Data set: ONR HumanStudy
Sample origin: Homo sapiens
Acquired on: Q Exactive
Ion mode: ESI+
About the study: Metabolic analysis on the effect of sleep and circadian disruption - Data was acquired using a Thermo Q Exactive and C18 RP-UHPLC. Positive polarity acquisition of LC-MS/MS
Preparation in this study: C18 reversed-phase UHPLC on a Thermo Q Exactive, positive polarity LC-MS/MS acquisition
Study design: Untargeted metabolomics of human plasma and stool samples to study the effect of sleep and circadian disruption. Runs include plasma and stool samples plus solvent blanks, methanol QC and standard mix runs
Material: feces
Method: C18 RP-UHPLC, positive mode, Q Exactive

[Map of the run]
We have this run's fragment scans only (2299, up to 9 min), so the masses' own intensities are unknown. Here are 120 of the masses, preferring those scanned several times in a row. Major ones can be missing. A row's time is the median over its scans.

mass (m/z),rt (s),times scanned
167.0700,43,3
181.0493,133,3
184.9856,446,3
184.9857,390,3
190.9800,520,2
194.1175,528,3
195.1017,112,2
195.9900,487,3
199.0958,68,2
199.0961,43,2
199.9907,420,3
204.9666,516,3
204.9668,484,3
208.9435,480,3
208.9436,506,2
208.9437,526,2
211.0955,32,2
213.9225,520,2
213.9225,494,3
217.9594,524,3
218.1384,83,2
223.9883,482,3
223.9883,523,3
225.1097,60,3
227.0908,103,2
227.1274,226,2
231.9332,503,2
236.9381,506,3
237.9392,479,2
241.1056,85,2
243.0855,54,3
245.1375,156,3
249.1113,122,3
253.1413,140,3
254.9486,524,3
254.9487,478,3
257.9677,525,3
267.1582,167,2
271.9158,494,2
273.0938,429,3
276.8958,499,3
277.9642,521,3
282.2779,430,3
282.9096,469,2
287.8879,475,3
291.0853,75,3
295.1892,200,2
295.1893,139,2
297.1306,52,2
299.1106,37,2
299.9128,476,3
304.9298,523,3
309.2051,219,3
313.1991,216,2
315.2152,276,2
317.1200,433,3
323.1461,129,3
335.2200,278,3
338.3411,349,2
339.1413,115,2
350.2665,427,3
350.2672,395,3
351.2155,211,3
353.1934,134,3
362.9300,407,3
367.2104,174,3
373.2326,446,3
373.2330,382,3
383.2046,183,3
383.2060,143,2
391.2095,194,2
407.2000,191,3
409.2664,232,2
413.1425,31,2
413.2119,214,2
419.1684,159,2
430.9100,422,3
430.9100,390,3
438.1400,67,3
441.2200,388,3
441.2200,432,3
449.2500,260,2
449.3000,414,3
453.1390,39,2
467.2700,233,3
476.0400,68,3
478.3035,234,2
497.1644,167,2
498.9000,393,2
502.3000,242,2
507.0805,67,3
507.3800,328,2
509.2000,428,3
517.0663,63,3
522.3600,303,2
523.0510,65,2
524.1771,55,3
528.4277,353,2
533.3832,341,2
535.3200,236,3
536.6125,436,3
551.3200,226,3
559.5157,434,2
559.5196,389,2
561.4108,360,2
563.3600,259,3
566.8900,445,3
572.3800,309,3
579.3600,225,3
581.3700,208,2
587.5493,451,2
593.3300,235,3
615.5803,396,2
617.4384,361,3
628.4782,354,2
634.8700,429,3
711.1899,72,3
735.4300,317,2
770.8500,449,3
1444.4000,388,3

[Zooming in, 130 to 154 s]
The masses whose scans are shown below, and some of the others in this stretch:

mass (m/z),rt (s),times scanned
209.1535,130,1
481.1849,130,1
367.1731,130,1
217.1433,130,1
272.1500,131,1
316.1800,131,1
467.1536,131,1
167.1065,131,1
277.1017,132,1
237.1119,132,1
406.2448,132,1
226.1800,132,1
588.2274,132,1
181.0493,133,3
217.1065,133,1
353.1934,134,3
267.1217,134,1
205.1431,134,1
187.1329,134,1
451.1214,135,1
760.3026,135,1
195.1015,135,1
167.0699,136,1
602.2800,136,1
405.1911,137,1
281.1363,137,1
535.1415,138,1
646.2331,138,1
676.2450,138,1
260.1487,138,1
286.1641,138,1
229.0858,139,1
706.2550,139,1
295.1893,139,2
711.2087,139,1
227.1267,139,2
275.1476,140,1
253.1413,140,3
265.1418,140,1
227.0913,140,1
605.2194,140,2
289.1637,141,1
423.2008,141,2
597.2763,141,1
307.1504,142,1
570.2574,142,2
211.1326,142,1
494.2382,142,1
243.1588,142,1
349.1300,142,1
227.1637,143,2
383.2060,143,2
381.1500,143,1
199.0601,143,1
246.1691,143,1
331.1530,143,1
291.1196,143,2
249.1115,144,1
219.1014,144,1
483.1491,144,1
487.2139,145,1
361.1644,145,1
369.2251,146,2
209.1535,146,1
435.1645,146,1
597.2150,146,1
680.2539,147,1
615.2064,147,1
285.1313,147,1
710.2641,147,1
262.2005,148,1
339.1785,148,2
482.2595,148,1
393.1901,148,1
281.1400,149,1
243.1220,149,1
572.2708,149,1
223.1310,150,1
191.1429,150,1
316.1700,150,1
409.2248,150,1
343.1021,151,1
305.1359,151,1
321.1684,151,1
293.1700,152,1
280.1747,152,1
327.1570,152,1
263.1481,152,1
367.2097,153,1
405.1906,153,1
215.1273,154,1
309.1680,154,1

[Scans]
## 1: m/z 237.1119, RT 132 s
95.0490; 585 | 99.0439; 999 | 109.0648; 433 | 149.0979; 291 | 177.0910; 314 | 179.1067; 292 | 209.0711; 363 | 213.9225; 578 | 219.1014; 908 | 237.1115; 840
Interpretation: Ion formula C13H17O4+; adduct and structure open.
Assigned peaks:
- 237.1115 precursor
- 219.1014 C13H15O3+ loss of H2O
- 179.1067 C11H15O2+ loss of C2H2O2
- 177.0910 C11H13O2+ loss of C2H4O2
- 109.0648 C7H9O+
- 99.0439 C5H7O2+
- 95.0490 C6H7O+
Chance of each structure for C13H16O4 [M+H]+:
- 0.14 CC12CCC(=O)C(CCC(=O)O)=C1CCC2=O
- 0.05 CC1(C)CC(=O)C2=C(C1)OC1(C)OC(=O)CC21
- 0.81 not listed

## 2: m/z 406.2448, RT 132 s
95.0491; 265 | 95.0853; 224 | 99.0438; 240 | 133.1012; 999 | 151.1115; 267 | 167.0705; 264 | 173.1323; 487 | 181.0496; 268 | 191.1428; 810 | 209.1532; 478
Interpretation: Tentatively CC(=O)CCC1=C(C)C(OC2OC(CO)C(O)C(O)C2O)C(O)CC1(C)C or a related isomer (C19H32O8, [M+NH4]+).
Assigned peaks:
- 209.1532 C13H21O2+
- 191.1428 C13H19O+
- 181.0496 C9H9O4+
- 173.1323 C13H17+
- 167.0705 C9H11O3+
- 151.1115 C10H15O+
- 99.0438 C5H7O2+
- 95.0853 C7H11+
- 95.0491 C6H7O+

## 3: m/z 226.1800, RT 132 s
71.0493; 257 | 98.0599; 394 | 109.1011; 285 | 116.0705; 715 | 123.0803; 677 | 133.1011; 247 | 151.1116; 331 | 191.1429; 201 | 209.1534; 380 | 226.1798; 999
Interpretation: Ion formula C13H24NO2+; adduct and structure open.
Assigned peaks:
- 226.1798 precursor
- 209.1534 C13H21O2+ loss of NH3
- 191.1429 C13H19O+ loss of H2O + NH3
- 151.1116 C10H15O+ loss of C3H9NO
- 109.1011 C8H13+
- 71.0493 C4H7O+

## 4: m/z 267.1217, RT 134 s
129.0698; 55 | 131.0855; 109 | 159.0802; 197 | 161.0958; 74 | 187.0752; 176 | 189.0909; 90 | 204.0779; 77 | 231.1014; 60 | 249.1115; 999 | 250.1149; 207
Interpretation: Ion C14H19O5+, likely [M+H]+ of C14H18O5; structure open.
Assigned peaks:
- 249.1115 C14H17O4+ loss of H2O
- 231.1014 C14H15O3+ loss of 2 H2O
- 189.0909 C12H13O2+ loss of C2H6O3
- 187.0752 C12H11O2+
- 161.0958 C11H13O+
- 159.0802 C11H11O+
- 131.0855 C10H11+
- 129.0698 C10H9+

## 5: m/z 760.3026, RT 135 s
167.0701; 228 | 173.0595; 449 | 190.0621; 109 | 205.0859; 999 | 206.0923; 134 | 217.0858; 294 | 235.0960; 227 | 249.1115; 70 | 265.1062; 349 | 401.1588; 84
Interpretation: [M+NH4]+ of Eleutheroside E (C34H46O18); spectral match. C1OC(c2cc(OC)c(OC3OC(CO)C(O)C(O)C3O)c(OC)c2)C2COC(c3cc(OC)c(OC4OC(CO)C(O)C(O)C4O)c(OC)c3)C12 No standard was run, so an isomer is possible.
Assigned peaks:
- 401.1588 C22H25O7+
- 265.1062 C14H17O5+
- 235.0960 C13H15O4+
- 217.0858 C13H13O3+
- 206.0923 C12H14O3+•
- 205.0859 C12H13O3+
- 190.0621 C11H10O3+•
- 173.0595 C11H9O2+
- 167.0701 C9H11O3+

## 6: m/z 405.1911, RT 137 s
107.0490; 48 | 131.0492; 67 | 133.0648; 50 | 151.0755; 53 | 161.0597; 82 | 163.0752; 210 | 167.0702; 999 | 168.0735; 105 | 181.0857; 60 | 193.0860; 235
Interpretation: Ion formula C22H29O7+; adduct and structure open.
Assigned peaks:
- 193.0860 C11H13O3+
- 181.0857 C10H13O3+
- 167.0702 C9H11O3+
- 163.0752 C10H11O2+
- 161.0597 C10H9O2+
- 151.0755 C9H11O2+
- 133.0648 C9H9O+
- 131.0492 C9H7O+
- 107.0490 C7H7O+

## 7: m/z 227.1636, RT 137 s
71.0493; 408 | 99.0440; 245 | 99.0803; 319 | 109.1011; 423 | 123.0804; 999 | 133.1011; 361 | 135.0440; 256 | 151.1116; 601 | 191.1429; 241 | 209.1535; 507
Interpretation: Ion formula C13H23O3+; adduct and structure open.
Assigned peaks:
- 209.1535 C13H21O2+ loss of H2O
- 191.1429 C13H19O+ loss of 2 H2O
- 151.1116 C10H15O+ loss of C3H8O2
- 109.1011 C8H13+
- 99.0803 C6H11O+
- 99.0440 C5H7O2+
- 71.0493 C4H7O+

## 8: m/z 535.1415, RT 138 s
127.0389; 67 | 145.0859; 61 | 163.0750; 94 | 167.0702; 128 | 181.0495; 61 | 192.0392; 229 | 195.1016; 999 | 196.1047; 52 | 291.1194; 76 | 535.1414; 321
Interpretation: Tentative formulas, best first: C23H28NaO13+, score 0.18.

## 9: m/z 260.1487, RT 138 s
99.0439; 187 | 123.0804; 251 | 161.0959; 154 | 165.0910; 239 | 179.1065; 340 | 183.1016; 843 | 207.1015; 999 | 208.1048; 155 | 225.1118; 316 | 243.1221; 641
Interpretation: Ion formula C12H22NO5+; adduct and structure open.
Assigned peaks:
- 243.1221 C12H19O5+ loss of NH3
- 225.1118 C12H17O4+ loss of H2O + NH3
- 207.1015 C12H15O3+ loss of 2 H2O + NH3
- 183.1016 C10H15O3+ loss of C2H7NO2
- 179.1065 C11H15O2+
- 165.0910 C10H13O2+
- 161.0959 C11H13O+
- 99.0439 C5H7O2+

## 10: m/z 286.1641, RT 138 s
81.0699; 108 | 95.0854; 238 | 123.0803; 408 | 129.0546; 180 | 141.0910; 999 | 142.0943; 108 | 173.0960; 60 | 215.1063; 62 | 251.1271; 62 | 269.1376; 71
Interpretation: Ion C14H24NO5+, likely [M+NH4]+ of C14H20O5; structure open.
Assigned peaks:
- 269.1376 C14H21O5+ loss of NH3
- 251.1271 C14H19O4+ loss of H2O + NH3
- 215.1063 C14H15O2+
- 173.0960 C12H13O+
- 141.0910 C8H13O2+
- 129.0546 C6H9O3+
- 95.0854 C7H11+
- 81.0699 C6H9+
Chance of each structure for C14H20O5 [M+NH4]+:
- 0.10 CC1(C2CCC(C3(C)CCC(=O)O3)O2)CCC(=O)O1
- 0.90 not listed

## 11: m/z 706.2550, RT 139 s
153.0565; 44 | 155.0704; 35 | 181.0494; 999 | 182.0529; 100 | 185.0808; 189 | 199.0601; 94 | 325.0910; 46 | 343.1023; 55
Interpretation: Ion C30H44NO18+, likely [M+NH4]+ of C30H40O18; structure open.
Assigned peaks:
- 343.1023 C15H19O9+
- 325.0910 C15H17O8+
- 199.0601 C9H11O5+
- 185.0808 C9H13O4+
- 181.0494 C9H9O4+

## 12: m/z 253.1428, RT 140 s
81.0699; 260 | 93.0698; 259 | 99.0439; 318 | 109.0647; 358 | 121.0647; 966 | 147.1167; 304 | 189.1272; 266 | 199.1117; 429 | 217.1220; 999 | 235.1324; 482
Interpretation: Ion formula C14H21O4+; adduct and structure open.
Assigned peaks:
- 235.1324 C14H19O3+ loss of H2O
- 217.1220 C14H17O2+ loss of 2 H2O
- 199.1117 C14H15O+ loss of 3 H2O
- 189.1272 C13H17O+ loss of CH2O2 + H2O
- 147.1167 C11H15+
- 121.0647 C8H9O+
- 109.0647 C7H9O+
- 99.0439 C5H7O2+
- 93.0698 C7H9+
- 81.0699 C6H9+

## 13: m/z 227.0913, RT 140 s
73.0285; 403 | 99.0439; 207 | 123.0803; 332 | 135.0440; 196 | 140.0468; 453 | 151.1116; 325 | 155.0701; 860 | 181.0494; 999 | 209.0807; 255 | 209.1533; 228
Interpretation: Ion C11H15O5+, likely [M+H]+ of C11H14O5; structure open.
Assigned peaks:
- 209.0807 C11H13O4+ loss of H2O
- 181.0494 C9H9O4+ loss of C2H6O
- 155.0701 C8H11O3+ loss of C3H4O2
- 140.0468 C7H8O3+•
- 135.0440 C8H7O2+ loss of C3H8O3
- 99.0439 C5H7O2+
- 73.0285 C3H5O2+
Chance of each structure for C11H14O5 [M+H]+:
- 0.25 COc1cc(C(=O)CCO)cc(OC)c1O
- 0.03 COc1cc(C(=O)CCO)cc(CO)c1O
- 0.72 not listed

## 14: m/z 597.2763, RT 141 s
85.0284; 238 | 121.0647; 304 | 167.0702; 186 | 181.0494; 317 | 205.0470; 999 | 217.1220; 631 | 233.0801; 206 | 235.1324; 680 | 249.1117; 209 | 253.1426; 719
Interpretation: Ion formula probably C26H45O15+.
Assigned peaks:
- 253.1426 C14H21O4+
- 249.1117 C14H17O4+
- 235.1324 C14H19O3+
- 233.0801 C13H13O4+
- 217.1220 C14H17O2+
- 181.0494 C9H9O4+
- 167.0702 C9H11O3+
- 121.0647 C8H9O+
- 85.0284 C4H5O2+

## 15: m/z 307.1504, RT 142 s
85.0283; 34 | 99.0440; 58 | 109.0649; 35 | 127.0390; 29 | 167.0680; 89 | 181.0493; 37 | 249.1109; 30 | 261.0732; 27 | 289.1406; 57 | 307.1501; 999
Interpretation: Ion C15H24NaO5+, likely [M+Na]+ of C15H24O5; structure open.
Assigned peaks:
- 307.1501 precursor
- 289.1406 C15H22NaO4+ loss of H2O
- 181.0493 C9H9O4+
- 167.0680 C7H12NaO3+
- 127.0390 C6H7O3+
- 109.0649 C7H9O+
- 99.0440 C5H7O2+
- 85.0283 C4H5O2+

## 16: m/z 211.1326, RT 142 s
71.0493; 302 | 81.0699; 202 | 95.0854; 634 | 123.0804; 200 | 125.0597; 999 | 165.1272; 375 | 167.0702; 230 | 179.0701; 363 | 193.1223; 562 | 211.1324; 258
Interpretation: Ion formula C12H19O3+; adduct and structure open.
Assigned peaks:
- 211.1324 precursor
- 193.1223 C12H17O2+ loss of H2O
- 167.0702 C9H11O3+ loss of C3H8
- 165.1272 C11H17O+ loss of CH2O2
- 125.0597 C7H9O2+ loss of C5H10O
- 95.0854 C7H11+
- 81.0699 C6H9+
- 71.0493 C4H7O+

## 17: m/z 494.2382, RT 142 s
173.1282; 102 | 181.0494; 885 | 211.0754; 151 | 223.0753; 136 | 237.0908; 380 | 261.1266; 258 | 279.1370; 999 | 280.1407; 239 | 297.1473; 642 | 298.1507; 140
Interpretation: Ion formula C25H36NO9+; adduct and structure open.
Assigned peaks:
- 297.1473 C19H21O3+
- 261.1266 C19H17O+
- 237.0908 C16H13O2+
- 223.0753 C15H11O2+
- 211.0754 C14H11O2+
- 181.0494 C9H9O4+

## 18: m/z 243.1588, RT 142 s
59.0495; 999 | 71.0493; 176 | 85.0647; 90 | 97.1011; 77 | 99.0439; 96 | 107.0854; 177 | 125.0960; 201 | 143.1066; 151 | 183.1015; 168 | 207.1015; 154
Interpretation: Ion formula C13H23O4+; adduct and structure open.
Assigned peaks:
- 183.1015 C10H15O3+ loss of C3H8O
- 143.1066 C8H15O2+
- 107.0854 C8H11+
- 99.0439 C5H7O2+
- 97.1011 C7H13+
- 85.0647 C5H9O+
- 71.0493 C4H7O+
- 59.0495 C3H7O+

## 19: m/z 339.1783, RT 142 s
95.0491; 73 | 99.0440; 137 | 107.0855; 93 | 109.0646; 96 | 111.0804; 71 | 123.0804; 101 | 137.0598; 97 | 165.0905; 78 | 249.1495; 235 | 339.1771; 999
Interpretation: Ion formula probably C18H27O6+. The call may need more than this one scan.
Assigned peaks:
- 339.1771 precursor
- 249.1495 C15H21O3+ loss of C3H6O3
- 165.0905 C10H13O2+
- 137.0598 C8H9O2+
- 111.0804 C7H11O+
- 109.0646 C7H9O+
- 107.0855 C8H11+
- 99.0440 C5H7O2+
- 95.0491 C6H7O+
Chance of each structure for C18H26O6 [M+H]+:
- 0.08 bis(3-hydroxy-2,2-dimethylpropyl) benzene-1,4-dicarboxylate, CC(C)(CO)COC(=O)c1ccc(C(=O)OCC(C)(C)CO)cc1
- 0.05 bis(5-hydroxypentyl) benzene-1,4-dicarboxylate, O=C(OCCCCCO)c1ccc(C(=O)OCCCCCO)cc1
- 0.87 not listed

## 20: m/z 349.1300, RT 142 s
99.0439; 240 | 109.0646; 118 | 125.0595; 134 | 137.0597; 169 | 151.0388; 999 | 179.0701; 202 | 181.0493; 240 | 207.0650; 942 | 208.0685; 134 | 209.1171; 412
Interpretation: Ion formula probably C18H21O7+. This ion alone may not settle the call.
Assigned peaks:
- 209.1171 C12H17O3+
- 207.0650 C11H11O4+
- 181.0493 C9H9O4+
- 179.0701 C10H11O3+
- 151.0388 C8H7O3+
- 137.0597 C8H9O2+
- 125.0595 C7H9O2+
- 109.0646 C7H9O+
- 99.0439 C5H7O2+

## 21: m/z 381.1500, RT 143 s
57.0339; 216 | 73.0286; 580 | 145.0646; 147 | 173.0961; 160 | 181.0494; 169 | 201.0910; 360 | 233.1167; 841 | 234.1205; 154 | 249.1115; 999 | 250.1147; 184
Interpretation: Low-mass fragments fit 73.0286 C3H5O2+, 57.0339 C3H5O+.

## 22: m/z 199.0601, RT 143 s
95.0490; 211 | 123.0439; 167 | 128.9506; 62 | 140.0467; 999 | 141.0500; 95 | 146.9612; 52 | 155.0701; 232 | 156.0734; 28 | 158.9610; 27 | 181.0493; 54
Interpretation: Putatively Syringic acid (C9H10O5, [M+H]+): COc1cc(C(=O)O)cc(OC)c1O Regioisomers cannot be ruled out by MS2.
Assigned peaks:
- 181.0493 C9H9O4+ loss of H2O
- 155.0701 C8H11O3+ loss of CO2
- 140.0467 C7H8O3+•
- 123.0439 C7H7O2+ loss of C2H4O3
- 95.0490 C6H7O+

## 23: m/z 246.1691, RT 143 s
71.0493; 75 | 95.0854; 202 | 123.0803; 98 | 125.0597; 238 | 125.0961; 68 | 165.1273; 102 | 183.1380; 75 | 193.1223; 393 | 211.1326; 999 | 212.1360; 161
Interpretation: Ion C12H24NO4+, likely [M+NH4]+ of C12H20O4; structure open.
Assigned peaks:
- 211.1326 C12H19O3+ loss of H2O + NH3
- 193.1223 C12H17O2+ loss of 2 H2O + NH3
- 183.1380 C11H19O2+ loss of CH5NO2
- 165.1273 C11H17O+
- 125.0597 C7H9O2+
- 95.0854 C7H11+
- 71.0493 C4H7O+

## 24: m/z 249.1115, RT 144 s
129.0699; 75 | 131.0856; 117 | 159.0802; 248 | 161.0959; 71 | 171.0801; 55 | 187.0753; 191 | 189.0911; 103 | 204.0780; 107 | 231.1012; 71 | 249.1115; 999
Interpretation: Ion formula C14H17O4+; adduct and structure open.
Assigned peaks:
- 249.1115 precursor
- 231.1012 C14H15O3+ loss of H2O
- 204.0780 C12H12O3+•
- 189.0911 C12H13O2+ loss of C2H4O2
- 187.0753 C12H11O2+ loss of C2H6O2
- 171.0801 C12H11O+ loss of C2H6O3
- 161.0959 C11H13O+ loss of C3H4O3
- 159.0802 C11H11O+ loss of C3H6O3
- 131.0856 C10H11+
- 129.0699 C10H9+

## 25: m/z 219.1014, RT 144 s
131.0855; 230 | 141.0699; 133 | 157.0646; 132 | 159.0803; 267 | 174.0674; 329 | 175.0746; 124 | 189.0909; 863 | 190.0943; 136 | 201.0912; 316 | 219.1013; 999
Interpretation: Ion formula C13H15O3+; adduct and structure open.
Assigned peaks:
- 219.1013 precursor
- 201.0912 C13H13O2+ loss of H2O
- 189.0909 C12H13O2+ loss of CH2O
- 175.0746 C11H11O2+ loss of C2H4O
- 174.0674 C11H10O2+•
- 159.0803 C11H11O+ loss of C2H4O2
- 157.0646 C11H9O+ loss of C2H6O2
- 141.0699 C11H9+ loss of C2H6O3
- 131.0855 C10H11+ loss of C3H4O3

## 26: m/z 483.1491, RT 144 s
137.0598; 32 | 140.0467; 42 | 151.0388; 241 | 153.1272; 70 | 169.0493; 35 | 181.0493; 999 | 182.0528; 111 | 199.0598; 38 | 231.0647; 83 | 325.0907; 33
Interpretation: Ion C22H27O12+, likely [M+H]+ of C22H26O12; structure open.
Assigned peaks:
- 231.0647 C13H11O4+
- 181.0493 C9H9O4+
- 153.1272 C10H17O+
- 151.0388 C8H7O3+
Chance of each structure for C22H26O12 [M+H]+:
- 0.13 COc1cc(OC2OC(COC(=O)c3cc(OC)c(O)c(OC)c3)C(O)C(O)C2O)ccc1O
- 0.07 4-Hydroxy-2-methoxyphenol 1-O-(6-O-syringoyl)glucoside, COc1cc(O)ccc1OC1OC(COC(=O)c2cc(OC)c(O)c(OC)c2)C(O)C(O)C1O
- 0.80 not listed

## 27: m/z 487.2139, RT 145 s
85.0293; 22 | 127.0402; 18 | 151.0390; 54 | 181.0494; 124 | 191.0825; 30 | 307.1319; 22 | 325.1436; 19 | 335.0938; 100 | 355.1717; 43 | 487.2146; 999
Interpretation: Ion formula probably C21H36NaO11+.
Assigned peaks:
- 487.2146 precursor
- 355.1717 C16H28NaO7+
- 335.0938 C11H20NaO10+
- 181.0494 C9H9O4+
- 151.0390 C8H7O3+
- 85.0293 C4H5O2+

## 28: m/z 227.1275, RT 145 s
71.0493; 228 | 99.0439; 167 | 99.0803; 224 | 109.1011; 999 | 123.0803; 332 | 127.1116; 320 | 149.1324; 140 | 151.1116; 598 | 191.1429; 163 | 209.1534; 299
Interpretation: Ion formula C12H19O4+; adduct and structure open. May be an in-source fragment.
Assigned peaks:
- 151.1116 C10H15O+ loss of C2H4O3
- 149.1324 C11H17+ loss of CH2O4
- 127.1116 C8H15O+
- 109.1011 C8H13+
- 99.0803 C6H11O+
- 99.0439 C5H7O2+
- 71.0493 C4H7O+

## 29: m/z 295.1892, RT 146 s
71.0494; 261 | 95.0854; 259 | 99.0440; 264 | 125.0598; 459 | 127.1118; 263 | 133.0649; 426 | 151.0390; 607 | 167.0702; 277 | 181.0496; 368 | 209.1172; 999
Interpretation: Ion C17H27O4+, likely [M+H]+ of C17H26O4; structure open.
Assigned peaks:
- 209.1172 C12H17O3+ loss of C5H10O
- 181.0496 C9H9O4+
- 167.0702 C9H11O3+
- 151.0390 C8H7O3+
- 133.0649 C9H9O+
- 127.1118 C8H15O+
- 125.0598 C7H9O2+
- 99.0440 C5H7O2+
- 95.0854 C7H11+
- 71.0494 C4H7O+
Chance of each structure for C17H26O4 [M+H]+:
- 0.14 6-Gingerol, CCCCCC(O)CC(=O)CCc1ccc(O)c(OC)c1
- 0.86 not listed

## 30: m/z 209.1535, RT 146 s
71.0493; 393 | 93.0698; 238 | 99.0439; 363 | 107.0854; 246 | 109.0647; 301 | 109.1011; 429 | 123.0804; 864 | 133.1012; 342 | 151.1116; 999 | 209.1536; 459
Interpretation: Ion formula C13H21O2+; adduct and structure open.
Assigned peaks:
- 209.1536 precursor
- 151.1116 C10H15O+ loss of C3H6O
- 109.1011 C8H13+
- 109.0647 C7H9O+
- 107.0854 C8H11+
- 99.0439 C5H7O2+
- 93.0698 C7H9+
- 71.0493 C4H7O+

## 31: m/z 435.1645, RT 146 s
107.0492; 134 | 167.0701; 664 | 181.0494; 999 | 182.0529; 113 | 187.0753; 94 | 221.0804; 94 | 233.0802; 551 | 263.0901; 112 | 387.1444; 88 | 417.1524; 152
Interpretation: Ion C22H27O9+, likely [M+H]+ of C22H26O9; structure open.
Assigned peaks:
- 417.1524 C22H25O8+ loss of H2O
- 387.1444 C21H23O7+ loss of CH4O2
- 263.0901 C14H15O5+
- 233.0802 C13H13O4+
- 221.0804 C12H13O4+
- 187.0753 C12H11O2+
- 181.0494 C9H9O4+
- 167.0701 C9H11O3+
- 107.0492 C7H7O+
Chance of each structure for C22H26O9 [M+H]+:
- 0.49 Ciwujiatone, COc1cc(C(=O)C2COC(c3cc(OC)c(O)c(OC)c3)C2CO)cc(OC)c1O
- 0.51 not listed

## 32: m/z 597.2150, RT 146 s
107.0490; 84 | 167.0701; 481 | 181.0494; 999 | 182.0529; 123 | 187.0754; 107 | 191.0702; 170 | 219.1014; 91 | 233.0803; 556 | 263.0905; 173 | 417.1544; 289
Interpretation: Ion C28H37O14+, likely [M+H]+ of C28H36O14; structure open. A better scan would help confirm this.
Assigned peaks:
- 417.1544 C22H25O8+
- 263.0905 C14H15O5+
- 233.0803 C13H13O4+
- 219.1014 C13H15O3+
- 191.0702 C11H11O3+
- 187.0754 C12H11O2+
- 181.0494 C9H9O4+
- 167.0701 C9H11O3+
- 107.0490 C7H7O+

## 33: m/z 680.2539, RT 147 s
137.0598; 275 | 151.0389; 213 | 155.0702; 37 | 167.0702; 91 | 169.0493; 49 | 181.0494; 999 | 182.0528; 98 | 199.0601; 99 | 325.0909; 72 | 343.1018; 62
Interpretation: Ion C32H42NO15+, likely [M+NH4]+ of C32H38O15; structure open.
Assigned peaks:
- 343.1018 C15H19O9+
- 325.0909 C15H17O8+
- 199.0601 C9H11O5+
- 181.0494 C9H9O4+
- 169.0493 C8H9O4+
- 167.0702 C9H11O3+
- 151.0389 C8H7O3+
- 137.0598 C8H9O2+

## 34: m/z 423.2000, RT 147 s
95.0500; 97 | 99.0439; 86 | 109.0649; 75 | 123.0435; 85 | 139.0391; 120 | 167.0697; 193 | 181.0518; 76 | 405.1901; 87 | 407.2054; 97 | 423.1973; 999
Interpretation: Neutral losses: H2O to 405.1901. Low-mass fragments fit 95.0500 C6H7O+.

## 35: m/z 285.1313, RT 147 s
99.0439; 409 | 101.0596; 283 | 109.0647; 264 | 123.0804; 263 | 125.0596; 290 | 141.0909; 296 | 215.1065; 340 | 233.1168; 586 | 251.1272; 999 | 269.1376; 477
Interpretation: No annotation.

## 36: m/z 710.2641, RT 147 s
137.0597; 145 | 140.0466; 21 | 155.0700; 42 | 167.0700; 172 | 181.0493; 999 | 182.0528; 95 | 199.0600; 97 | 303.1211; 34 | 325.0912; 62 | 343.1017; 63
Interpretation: Ion C33H44NO16+, likely [M+NH4]+ of C33H40O16; structure open.
Assigned peaks:
- 343.1017 C15H19O9+
- 325.0912 C15H17O8+
- 199.0600 C9H11O5+
- 181.0493 C9H9O4+
- 167.0700 C9H11O3+
- 155.0700 C8H11O3+
- 137.0597 C8H9O2+

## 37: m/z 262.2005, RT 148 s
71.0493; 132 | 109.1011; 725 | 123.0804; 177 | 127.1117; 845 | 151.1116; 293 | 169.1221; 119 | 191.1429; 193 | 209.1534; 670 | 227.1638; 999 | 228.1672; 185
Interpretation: Ion C13H28NO4+, likely [M+NH4]+ of C13H24O4; structure open.
Assigned peaks:
- 227.1638 C13H23O3+ loss of H2O + NH3
- 209.1534 C13H21O2+ loss of 2 H2O + NH3
- 191.1429 C13H19O+
- 169.1221 C10H17O2+
- 151.1116 C10H15O+
- 127.1117 C8H15O+
- 109.1011 C8H13+
- 71.0493 C4H7O+
Chance of each structure for C13H24O4 [M+NH4]+:
- 0.11 CC(=O)CCC(O)C1(C)CCC(C(C)(C)O)O1
- 0.89 not listed

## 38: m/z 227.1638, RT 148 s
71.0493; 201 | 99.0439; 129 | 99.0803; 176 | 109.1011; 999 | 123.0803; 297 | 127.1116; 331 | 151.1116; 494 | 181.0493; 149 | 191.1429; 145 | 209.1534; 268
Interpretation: Appears at about the same time as scan 37, and together they fit one molecule, C13H24O4, as [M+NH4]+ there and [M+H-H2O]+ here. So this ion is probably C13H23O3+.
Assigned peaks:
- 209.1534 C13H21O2+ loss of H2O
- 191.1429 C13H19O+ loss of 2 H2O
- 151.1116 C10H15O+ loss of C3H8O2
- 127.1116 C8H15O+
- 109.1011 C8H13+
- 99.0803 C6H11O+
- 99.0439 C5H7O2+
- 71.0493 C4H7O+

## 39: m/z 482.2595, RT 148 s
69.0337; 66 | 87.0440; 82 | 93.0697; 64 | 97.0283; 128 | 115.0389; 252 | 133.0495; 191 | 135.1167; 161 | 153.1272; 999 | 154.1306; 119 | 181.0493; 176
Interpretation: Ion C21H40NO11+, likely [M+NH4]+ of C21H36O11; structure open.
Assigned peaks:
- 181.0493 C9H9O4+
- 153.1272 C10H17O+
- 135.1167 C10H15+
- 133.0495 C5H9O4+
- 115.0389 C5H7O3+
- 97.0283 C5H5O2+
- 93.0697 C7H9+
- 87.0440 C4H7O2+
- 69.0337 C4H5O+
Chance of each structure for C21H36O11 [M+NH4]+:
- 0.13 C=CC1(C)CCC(C(C)(C)OC2OC(COC3OCC(O)(CO)C3O)C(O)C(O)C2O)O1
- 0.04 CC1(C)C2CCC(O)(COC3OC(COC4OCC(O)(CO)C4O)C(O)C(O)C3O)C1C2
- 0.04 CC1(C)OC2(C)CCC1CC2OC1OC(COC2OCC(O)(CO)C2O)C(O)C(O)C1O
- 0.04 Linalool oxide D 3-[apiosyl-(1->6)-glucoside], C=CC1(C)CCC(OC2OC(COC3OCC(O)(CO)C3O)C(O)C(O)C2O)C(C)(C)O1
- 0.75 not listed

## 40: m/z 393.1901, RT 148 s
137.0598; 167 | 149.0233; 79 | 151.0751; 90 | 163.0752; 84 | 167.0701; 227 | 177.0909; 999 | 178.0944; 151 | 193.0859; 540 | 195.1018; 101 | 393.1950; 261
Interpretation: Ion C21H29O7+, likely [M+H]+ of C21H28O7; structure open.
Assigned peaks:
- 393.1950 precursor
- 195.1018 C11H15O3+
- 193.0859 C11H13O3+
- 177.0909 C11H13O2+
- 167.0701 C9H11O3+
- 163.0752 C10H11O2+
- 151.0751 C9H11O2+
- 149.0233 C8H5O3+
- 137.0598 C8H9O2+

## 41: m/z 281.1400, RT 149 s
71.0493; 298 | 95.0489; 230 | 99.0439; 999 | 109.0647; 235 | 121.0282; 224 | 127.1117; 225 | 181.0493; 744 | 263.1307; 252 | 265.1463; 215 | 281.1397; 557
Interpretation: Neutral losses: H2O to 263.1307. Tentative formulas, best first: C15H21O5+, score 0.49.

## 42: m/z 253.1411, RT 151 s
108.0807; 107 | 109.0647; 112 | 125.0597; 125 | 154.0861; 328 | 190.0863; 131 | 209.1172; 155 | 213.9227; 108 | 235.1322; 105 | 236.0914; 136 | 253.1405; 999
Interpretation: Low-mass fragments fit 108.0807 C7H10N+.

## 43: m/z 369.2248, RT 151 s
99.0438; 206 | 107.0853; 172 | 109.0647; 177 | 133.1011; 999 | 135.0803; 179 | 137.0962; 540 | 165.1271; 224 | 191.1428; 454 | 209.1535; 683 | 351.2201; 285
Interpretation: Low-mass fragments fit 107.0853 C8H11+. Tentative formulas, best first: C20H33O6+, score 0.12. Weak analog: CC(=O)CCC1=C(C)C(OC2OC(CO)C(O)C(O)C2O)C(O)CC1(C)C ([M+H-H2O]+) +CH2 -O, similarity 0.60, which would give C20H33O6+.

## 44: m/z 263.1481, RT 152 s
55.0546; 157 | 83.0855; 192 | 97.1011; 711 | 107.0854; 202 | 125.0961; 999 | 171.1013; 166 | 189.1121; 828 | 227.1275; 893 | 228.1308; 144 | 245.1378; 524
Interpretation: Tentative: MG 9:1;O2 (C12H22O6, [M+H]+). The places of the oxygens and of any double bond are not determined.
Assigned peaks:
- 245.1378 C12H21O5+ loss of H2O
- 227.1275 C12H19O4+ loss of 2 H2O
- 189.1121 C9H17O4+ loss of C3H6O2
- 171.1013 C9H15O3+ loss of C3H8O3
- 107.0854 C8H11+
- 97.1011 C7H13+
- 83.0855 C6H11+
- 55.0546 C4H7+

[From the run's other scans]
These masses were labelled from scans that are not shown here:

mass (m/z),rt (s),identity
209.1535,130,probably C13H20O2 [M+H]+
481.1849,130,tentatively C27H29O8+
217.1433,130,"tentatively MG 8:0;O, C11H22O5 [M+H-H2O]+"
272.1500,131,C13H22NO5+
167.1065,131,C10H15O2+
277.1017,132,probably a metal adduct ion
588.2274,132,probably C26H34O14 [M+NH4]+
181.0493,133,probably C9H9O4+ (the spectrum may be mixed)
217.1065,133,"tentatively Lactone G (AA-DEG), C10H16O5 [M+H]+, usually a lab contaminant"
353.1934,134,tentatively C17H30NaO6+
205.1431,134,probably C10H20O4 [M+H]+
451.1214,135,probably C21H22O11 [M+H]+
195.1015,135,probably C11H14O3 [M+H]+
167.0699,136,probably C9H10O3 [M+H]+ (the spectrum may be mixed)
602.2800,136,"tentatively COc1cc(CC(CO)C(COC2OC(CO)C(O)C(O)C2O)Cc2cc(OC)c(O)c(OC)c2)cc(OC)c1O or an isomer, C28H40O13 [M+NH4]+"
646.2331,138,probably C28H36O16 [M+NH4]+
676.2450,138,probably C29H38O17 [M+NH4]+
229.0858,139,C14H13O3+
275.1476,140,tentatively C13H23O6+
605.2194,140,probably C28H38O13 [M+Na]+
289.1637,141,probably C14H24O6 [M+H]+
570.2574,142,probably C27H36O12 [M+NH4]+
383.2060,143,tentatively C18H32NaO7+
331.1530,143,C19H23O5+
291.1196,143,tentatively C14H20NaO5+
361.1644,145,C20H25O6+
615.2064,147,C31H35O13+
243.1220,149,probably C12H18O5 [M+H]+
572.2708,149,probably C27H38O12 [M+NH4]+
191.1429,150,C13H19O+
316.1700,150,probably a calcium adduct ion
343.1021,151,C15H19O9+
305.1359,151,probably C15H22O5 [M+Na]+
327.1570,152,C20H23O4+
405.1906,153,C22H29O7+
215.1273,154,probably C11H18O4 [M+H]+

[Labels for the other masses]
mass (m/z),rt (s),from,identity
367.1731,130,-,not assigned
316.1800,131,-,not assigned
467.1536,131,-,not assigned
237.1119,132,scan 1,C13H17O4+
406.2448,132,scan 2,"tentatively CC(=O)CCC1=C(C)C(OC2OC(CO)C(O)C(O)C2O)C(O)CC1(C)C or an isomer, C19H32O8 [M+NH4]+"
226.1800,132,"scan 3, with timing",probably [M+NH4]+ of the molecule that gives 209.1535 (C13H20O2)
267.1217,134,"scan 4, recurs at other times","probably C14H18O5 [M+H]+ (perhaps background, or a peak's tail)"
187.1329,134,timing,probably [M+H-H2O]+ of the molecule that gives 205.1431 (C10H20O4)
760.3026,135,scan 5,"putatively Eleutheroside E or an isomer, C34H46O18 [M+NH4]+"
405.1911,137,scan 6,C22H29O7+
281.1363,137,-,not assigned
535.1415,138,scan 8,not assigned
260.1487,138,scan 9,C12H22NO5+
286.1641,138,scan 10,probably C14H20O5 [M+NH4]+
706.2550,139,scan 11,probably C30H40O18 [M+NH4]+
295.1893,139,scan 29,probably C17H26O4 [M+H]+
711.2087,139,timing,probably [M+Na]+ of the molecule that gives 706.2550 (C30H40O18)
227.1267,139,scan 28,C12H19O4+
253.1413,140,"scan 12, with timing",probably [M+H-2H2O]+ of the molecule that gives 289.1637 (C14H24O6)
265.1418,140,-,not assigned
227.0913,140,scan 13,probably C11H14O5 [M+H]+
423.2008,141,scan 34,not assigned
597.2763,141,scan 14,tentatively C26H45O15+
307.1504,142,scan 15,probably C15H24O5 [M+Na]+
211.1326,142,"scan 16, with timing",probably [M+H-H2O]+ of the molecule that gives 246.1691 (C12H20O4)
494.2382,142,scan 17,C25H36NO9+
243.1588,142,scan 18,C13H23O4+
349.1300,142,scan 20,tentatively C18H21O7+
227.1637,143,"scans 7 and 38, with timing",probably [M+H-H2O]+ of the molecule that gives 262.2005 (C13H24O4)
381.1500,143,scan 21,not assigned
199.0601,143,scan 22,"putatively Syringic acid, C9H10O5 [M+H]+"
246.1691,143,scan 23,probably C12H20O4 [M+NH4]+
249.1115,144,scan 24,C14H17O4+
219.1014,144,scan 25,C13H15O3+
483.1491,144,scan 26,probably C22H26O12 [M+H]+
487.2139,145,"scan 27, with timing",probably [M+Na]+ of the molecule that gives 482.2595 (C21H36O11)
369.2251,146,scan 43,not assigned
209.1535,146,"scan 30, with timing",probably [M+H-2H2O]+ of the molecule that gives 262.2005 (C13H24O4)
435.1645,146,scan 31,probably C22H26O9 [M+H]+
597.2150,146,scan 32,probably C28H36O14 [M+H]+
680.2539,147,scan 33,probably C32H38O15 [M+NH4]+
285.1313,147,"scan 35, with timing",probably [M+Na]+ of the molecule that gives 263.1481 (tentatively MG 9:1;O2 or an isomer)
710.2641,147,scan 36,probably C33H40O16 [M+NH4]+
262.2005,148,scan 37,probably C13H24O4 [M+NH4]+
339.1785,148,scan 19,tentatively C18H27O6+
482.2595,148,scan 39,probably C21H36O11 [M+NH4]+
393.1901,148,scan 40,probably C21H28O7 [M+H]+
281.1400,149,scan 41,not assigned
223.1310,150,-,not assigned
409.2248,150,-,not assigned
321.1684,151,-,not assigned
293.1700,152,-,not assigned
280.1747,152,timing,probably [M+NH4]+ of the molecule that gives 263.1481 (tentatively MG 9:1;O2 or an isomer)
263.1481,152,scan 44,"tentatively MG 9:1;O2 or an isomer, C12H22O6 [M+H]+"
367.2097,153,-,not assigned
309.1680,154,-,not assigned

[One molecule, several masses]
- At 130 s, 2 masses probably come from one molecule, C13H20O2: 209.1535 [M+H]+ and 226.1800 [M+NH4]+.
- At 134 s, 2 masses probably come from one molecule, C10H20O4: 205.1431 [M+H]+ and 187.1329 [M+H-H2O]+.
- At 139 s, 2 masses probably come from one molecule, C30H40O18: 706.2550 [M+NH4]+ and 711.2087 [M+Na]+.
- At 141 s, 2 masses probably come from one molecule, C14H24O6: 289.1637 [M+H]+ and 253.1413 [M+H-2H2O]+.
- At 143 s, 2 masses probably come from one molecule, C12H20O4: 246.1691 [M+NH4]+ and 211.1326 [M+H-H2O]+.
- At 148 s, 3 masses probably come from one molecule, C13H24O4: 262.2005 [M+NH4]+, 227.1637 [M+H-H2O]+ and 209.1535 [M+H-2H2O]+.
- At 148 s, 2 masses probably come from one molecule, C21H36O11: 482.2595 [M+NH4]+ and 487.2139 [M+Na]+.
- At 152 s, 3 masses probably come from one molecule, tentatively MG 9:1;O2 or an isomer (C12H22O6): 263.1481 [M+H]+, 285.1313 [M+Na]+ and 280.1747 [M+NH4]+.